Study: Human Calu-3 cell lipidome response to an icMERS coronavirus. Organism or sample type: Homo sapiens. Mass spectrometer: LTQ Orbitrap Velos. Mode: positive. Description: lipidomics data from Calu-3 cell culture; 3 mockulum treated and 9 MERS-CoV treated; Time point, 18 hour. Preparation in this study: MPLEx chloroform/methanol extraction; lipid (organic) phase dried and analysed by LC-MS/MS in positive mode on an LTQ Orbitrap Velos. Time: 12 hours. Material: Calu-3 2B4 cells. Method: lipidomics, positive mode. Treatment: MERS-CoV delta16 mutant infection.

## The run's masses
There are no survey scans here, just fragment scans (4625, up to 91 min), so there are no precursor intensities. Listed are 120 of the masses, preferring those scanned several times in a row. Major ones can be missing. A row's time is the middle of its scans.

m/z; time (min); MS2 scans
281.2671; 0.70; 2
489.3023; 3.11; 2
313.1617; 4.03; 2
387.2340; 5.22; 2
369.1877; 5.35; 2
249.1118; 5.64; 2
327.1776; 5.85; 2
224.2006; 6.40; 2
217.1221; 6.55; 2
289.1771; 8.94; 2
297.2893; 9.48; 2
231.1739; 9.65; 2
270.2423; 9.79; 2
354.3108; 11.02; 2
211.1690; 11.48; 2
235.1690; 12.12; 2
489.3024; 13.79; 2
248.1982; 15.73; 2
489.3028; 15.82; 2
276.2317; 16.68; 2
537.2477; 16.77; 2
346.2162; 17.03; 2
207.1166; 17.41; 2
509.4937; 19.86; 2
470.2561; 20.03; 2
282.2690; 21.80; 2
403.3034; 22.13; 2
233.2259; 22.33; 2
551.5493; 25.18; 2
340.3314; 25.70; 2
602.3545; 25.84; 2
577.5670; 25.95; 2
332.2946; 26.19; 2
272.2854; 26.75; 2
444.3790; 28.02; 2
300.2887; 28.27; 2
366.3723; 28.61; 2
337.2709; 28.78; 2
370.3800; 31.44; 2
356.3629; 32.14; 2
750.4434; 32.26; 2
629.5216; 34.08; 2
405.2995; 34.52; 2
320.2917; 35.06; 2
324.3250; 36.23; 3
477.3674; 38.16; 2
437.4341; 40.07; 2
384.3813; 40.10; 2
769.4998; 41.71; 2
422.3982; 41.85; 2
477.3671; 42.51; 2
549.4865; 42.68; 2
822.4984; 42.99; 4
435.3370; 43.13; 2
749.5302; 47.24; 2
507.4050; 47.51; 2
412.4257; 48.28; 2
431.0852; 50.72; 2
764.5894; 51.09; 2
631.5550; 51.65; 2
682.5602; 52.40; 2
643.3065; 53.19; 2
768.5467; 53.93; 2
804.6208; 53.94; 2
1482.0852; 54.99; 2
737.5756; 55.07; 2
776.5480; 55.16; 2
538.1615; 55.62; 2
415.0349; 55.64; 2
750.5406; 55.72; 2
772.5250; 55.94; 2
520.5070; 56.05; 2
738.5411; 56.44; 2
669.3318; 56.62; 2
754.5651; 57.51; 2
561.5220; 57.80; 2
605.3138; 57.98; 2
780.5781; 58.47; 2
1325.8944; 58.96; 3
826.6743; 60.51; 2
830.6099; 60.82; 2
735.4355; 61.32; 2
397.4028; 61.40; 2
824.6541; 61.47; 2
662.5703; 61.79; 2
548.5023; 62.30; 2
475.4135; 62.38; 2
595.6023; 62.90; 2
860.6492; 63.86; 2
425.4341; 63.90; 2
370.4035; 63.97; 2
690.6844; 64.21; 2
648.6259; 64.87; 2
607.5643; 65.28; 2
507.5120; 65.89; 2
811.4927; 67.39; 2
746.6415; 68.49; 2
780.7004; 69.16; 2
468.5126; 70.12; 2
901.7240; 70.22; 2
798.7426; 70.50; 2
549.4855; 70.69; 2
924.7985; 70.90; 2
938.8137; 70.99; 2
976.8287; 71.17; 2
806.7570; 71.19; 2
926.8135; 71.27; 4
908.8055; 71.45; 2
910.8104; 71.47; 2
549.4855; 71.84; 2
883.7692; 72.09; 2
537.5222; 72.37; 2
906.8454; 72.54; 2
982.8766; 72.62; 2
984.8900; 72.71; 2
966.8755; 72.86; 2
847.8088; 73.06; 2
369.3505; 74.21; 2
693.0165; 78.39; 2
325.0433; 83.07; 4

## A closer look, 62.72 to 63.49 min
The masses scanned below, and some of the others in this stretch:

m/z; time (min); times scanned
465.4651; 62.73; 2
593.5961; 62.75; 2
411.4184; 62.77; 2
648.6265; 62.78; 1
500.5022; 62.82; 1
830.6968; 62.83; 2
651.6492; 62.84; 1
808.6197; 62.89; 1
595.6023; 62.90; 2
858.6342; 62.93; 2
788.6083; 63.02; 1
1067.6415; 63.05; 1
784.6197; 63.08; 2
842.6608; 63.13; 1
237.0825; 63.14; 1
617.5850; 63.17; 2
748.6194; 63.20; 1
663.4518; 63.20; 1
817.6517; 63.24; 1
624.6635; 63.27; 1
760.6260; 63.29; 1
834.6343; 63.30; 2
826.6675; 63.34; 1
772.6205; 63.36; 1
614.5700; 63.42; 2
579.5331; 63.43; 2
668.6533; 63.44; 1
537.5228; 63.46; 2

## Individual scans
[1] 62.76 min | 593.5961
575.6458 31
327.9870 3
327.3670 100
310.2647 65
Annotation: Ion formula probably C38H77N2O2+. This scan alone may not settle the call. Much of the strong signal is not assigned to this ion.

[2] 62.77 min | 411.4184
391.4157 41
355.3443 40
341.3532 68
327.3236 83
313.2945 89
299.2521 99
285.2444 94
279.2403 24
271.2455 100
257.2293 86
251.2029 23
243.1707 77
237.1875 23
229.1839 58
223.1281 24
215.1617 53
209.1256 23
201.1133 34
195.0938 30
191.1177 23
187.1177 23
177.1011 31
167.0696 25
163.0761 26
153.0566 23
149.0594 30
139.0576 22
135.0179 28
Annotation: Ion formula probably C27H55O2+. This scan alone may not settle the call. Much of the strong signal is not assigned to this ion.

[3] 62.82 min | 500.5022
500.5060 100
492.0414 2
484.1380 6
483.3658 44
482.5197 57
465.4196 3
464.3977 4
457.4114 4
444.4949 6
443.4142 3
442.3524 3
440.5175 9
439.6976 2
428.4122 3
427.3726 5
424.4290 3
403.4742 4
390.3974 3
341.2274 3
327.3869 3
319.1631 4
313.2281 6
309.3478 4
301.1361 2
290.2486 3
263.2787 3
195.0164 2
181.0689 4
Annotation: Ion formula probably C31H66NO3+. This scan alone may not settle the call.

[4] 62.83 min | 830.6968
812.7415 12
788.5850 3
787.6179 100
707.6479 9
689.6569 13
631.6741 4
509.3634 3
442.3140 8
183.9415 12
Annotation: Ion formula C48H97NO7P+; adduct and structure open. This scan alone may not settle the call. Much of the strong signal is not assigned to this ion.

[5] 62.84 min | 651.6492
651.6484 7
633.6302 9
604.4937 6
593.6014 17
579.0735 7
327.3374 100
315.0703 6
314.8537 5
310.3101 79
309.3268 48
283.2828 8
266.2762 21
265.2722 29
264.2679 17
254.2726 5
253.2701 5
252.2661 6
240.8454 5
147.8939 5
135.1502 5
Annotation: Likely inorganic or metal-containing ion. This scan alone may not settle the call.

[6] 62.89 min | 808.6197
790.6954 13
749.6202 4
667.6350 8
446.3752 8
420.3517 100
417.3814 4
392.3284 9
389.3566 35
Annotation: Ion formula C47H87NO7P+; adduct and structure open. Likely class: Glycerophospholipids. This scan alone may not settle the call.
Annotated peaks: 392.3284: C21H47NO3P+; 446.3752: C25H53NO3P+

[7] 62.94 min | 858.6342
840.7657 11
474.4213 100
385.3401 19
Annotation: Ion formula C51H89NO7P+; adduct and structure open. Likely class: Glycerophospholipids. This scan alone may not settle the call.

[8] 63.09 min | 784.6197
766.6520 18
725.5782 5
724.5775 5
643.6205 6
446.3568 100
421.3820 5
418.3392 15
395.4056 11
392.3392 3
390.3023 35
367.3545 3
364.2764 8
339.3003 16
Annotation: Ion formula C45H87NO7P+; adduct and structure open. This scan alone may not settle the call.

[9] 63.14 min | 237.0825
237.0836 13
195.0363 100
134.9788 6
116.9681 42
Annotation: Likely inorganic or metal-containing ion.

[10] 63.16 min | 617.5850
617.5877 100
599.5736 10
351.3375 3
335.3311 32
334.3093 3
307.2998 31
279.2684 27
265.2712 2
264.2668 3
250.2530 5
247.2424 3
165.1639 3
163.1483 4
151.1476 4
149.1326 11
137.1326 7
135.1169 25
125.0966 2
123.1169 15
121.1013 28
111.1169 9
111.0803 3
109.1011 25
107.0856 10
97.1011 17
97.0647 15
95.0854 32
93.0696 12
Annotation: Ion formula probably C41H77O3+. This scan alone may not settle the call.
Annotated peaks: 93.0696: C7H9+; 95.0854: C7H11+; 97.0647: C6H9O+; 97.1011: C7H13+; 107.0856: C8H11+; 109.1011: C8H13+; 111.0803: C7H11O+; 111.1169: C8H15+; 121.1013: C9H13+; 123.1169: C9H15+; 125.0966: C8H13O+; 135.1169: C10H15+; 137.1326: C10H17+; 149.1326: C11H17+; 151.1476: C11H19+; 163.1483: C12H19+; 165.1639: C12H21+; 247.2424: C18H31+; 279.2684: C19H35O+; 307.2998: C21H39O+; 335.3311: C23H43O+; 617.5877: precursor

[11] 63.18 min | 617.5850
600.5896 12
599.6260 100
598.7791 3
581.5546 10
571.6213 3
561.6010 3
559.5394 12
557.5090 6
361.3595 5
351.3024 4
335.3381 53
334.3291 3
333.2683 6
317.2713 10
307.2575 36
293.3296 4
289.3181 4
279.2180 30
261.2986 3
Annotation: Ion formula probably C41H77O3+. This scan alone may not settle the call. Much of the strong signal is not assigned to this ion.

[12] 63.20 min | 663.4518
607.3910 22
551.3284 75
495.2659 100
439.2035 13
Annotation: [M+H]+ of C42H63O4P; probably Tris(2,4-di-tert-butylphenyl)phosphate, CC(C)(C)c1ccc(OP(=O)(Oc2ccc(C(C)(C)C)cc2C(C)(C)C)Oc2ccc(C(C)(C)C)cc2C(C)(C)C)c(C(C)(C)C)c1 or a near isomer.
Possible structures for C42H63O4P [M+H]+ (probability): Tris(2,4-di-tert-butylphenyl)phosphate, CC(C)(C)c1ccc(OP(=O)(Oc2ccc(C(C)(C)C)cc2C(C)(C)C)Oc2ccc(C(C)(C)C)cc2C(C)(C)C)c(C(C)(C)C)c1: 0.40; tris(3,5-ditert-butylphenyl) phosphate, CC(C)(C)c1cc(OP(=O)(Oc2cc(C(C)(C)C)cc(C(C)(C)C)c2)Oc2cc(C(C)(C)C)cc(C(C)(C)C)c2)cc(C(C)(C)C)c1: 0.04; none of these: 0.56
Annotated peaks: 439.2035: C26H32O4P+; 495.2659: C30H40O4P+; 551.3284: C34H48O4P+; 607.3910: C38H56O4P+ (loss of C4H8)

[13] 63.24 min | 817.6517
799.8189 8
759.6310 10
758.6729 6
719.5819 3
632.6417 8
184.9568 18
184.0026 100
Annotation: Ion formula probably C48H90NaO8+. Another ion of the same compound would help confirm this. Much of the strong signal is not assigned to this ion.

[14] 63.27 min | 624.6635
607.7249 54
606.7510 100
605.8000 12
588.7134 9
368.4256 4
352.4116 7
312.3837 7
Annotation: Ion formula C41H86NO2+; adduct and structure open. This scan alone may not settle the call.

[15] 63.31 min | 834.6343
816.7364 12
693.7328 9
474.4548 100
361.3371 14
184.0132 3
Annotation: Ion formula C49H89NO7P+; adduct and structure open. Likely class: Glycerophospholipids. This scan alone may not settle the call.

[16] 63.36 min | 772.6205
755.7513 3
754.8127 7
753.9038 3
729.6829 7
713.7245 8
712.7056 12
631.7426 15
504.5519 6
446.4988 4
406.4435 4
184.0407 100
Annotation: Ion formula probably C44H87NO7P+. This scan alone may not settle the call.

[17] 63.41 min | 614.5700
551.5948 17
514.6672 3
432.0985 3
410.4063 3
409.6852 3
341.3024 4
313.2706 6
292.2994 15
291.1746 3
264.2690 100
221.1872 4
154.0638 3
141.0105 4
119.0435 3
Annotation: Ion formula C37H76NO5+; adduct and structure open. This scan alone may not settle the call.
Annotated peaks: 264.2690: C18H34N+; 292.2994: C20H38N+

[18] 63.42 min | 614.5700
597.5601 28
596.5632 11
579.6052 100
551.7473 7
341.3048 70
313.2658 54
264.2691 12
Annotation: Ion formula probably C37H76NO5+. Much of the strong signal is not assigned to this ion.

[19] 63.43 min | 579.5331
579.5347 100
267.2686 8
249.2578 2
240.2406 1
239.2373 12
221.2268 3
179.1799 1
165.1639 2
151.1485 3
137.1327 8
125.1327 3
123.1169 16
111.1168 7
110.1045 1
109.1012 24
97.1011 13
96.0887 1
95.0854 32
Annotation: Ion formula probably C37H71O4+.
Annotated peaks: 95.0854: C7H11+; 97.1011: C7H13+; 109.1012: C8H13+; 111.1168: C8H15+; 123.1169: C9H15+; 125.1327: C9H17+; 137.1327: C10H17+; 151.1485: C11H19+; 165.1639: C12H21+; 221.2268: C16H29+; 239.2373: C16H31O+; 249.2578: C18H33+; 267.2686: C18H35O+; 579.5347: precursor

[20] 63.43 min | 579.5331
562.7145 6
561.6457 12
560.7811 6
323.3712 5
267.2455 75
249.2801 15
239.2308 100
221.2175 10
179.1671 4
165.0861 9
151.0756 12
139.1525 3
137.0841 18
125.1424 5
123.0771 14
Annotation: Ion formula C37H71O4+; adduct and structure open. This scan alone may not settle the call.

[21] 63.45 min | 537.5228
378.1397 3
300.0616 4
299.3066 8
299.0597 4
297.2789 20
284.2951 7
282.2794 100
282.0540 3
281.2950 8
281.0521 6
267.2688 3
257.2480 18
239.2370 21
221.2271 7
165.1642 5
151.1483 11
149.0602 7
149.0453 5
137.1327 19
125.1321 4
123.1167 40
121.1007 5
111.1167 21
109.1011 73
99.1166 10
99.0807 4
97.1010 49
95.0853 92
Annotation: By mass alone: 151.1483 C11H19+, 137.1327 C10H17+, 123.1167 C9H15+, 111.1167 C8H15+, 109.1011 C8H13+, 99.1166 C7H15+, 97.1010 C7H13+, 95.0853 C7H11+. No formula scored well. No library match.

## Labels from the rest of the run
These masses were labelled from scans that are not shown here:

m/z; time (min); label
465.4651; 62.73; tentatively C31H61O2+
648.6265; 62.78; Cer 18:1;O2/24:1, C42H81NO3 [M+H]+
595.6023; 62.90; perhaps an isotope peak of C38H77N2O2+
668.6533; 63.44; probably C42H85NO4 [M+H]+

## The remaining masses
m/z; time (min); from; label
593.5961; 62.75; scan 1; tentatively C38H77N2O2+ (the spectrum may be mixed)
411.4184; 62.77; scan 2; tentatively C27H55O2+ (the spectrum may be mixed)
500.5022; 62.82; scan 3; tentatively C31H66NO3+
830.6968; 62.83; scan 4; probably C48H97NO7P+ (the spectrum may be mixed)
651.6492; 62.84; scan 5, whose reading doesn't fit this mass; unassigned
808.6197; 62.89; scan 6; probably C47H87NO7P+
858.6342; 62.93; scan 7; probably C51H89NO7P+
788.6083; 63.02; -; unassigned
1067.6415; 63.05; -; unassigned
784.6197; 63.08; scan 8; probably C45H87NO7P+
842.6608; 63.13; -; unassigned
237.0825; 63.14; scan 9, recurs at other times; probably an inorganic or metal-containing ion (perhaps background, or a peak's tail)
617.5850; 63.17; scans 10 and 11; tentatively C41H77O3+
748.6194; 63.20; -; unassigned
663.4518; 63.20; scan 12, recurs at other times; likely Tris(2,4-di-tert-butylphenyl)phosphate or an isomer, C42H63O4P [M+H]+, usually a lab contaminant (perhaps background, or a peak's tail)
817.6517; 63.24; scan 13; tentatively C48H90NaO8+ (the spectrum may be mixed)
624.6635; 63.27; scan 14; probably C41H86NO2+
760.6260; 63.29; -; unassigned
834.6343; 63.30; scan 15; probably C49H89NO7P+
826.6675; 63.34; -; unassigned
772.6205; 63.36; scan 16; tentatively C44H87NO7P+
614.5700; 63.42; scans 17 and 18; probably C37H76NO5+
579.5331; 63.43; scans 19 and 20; tentatively C37H71O4+
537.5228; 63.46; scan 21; unassigned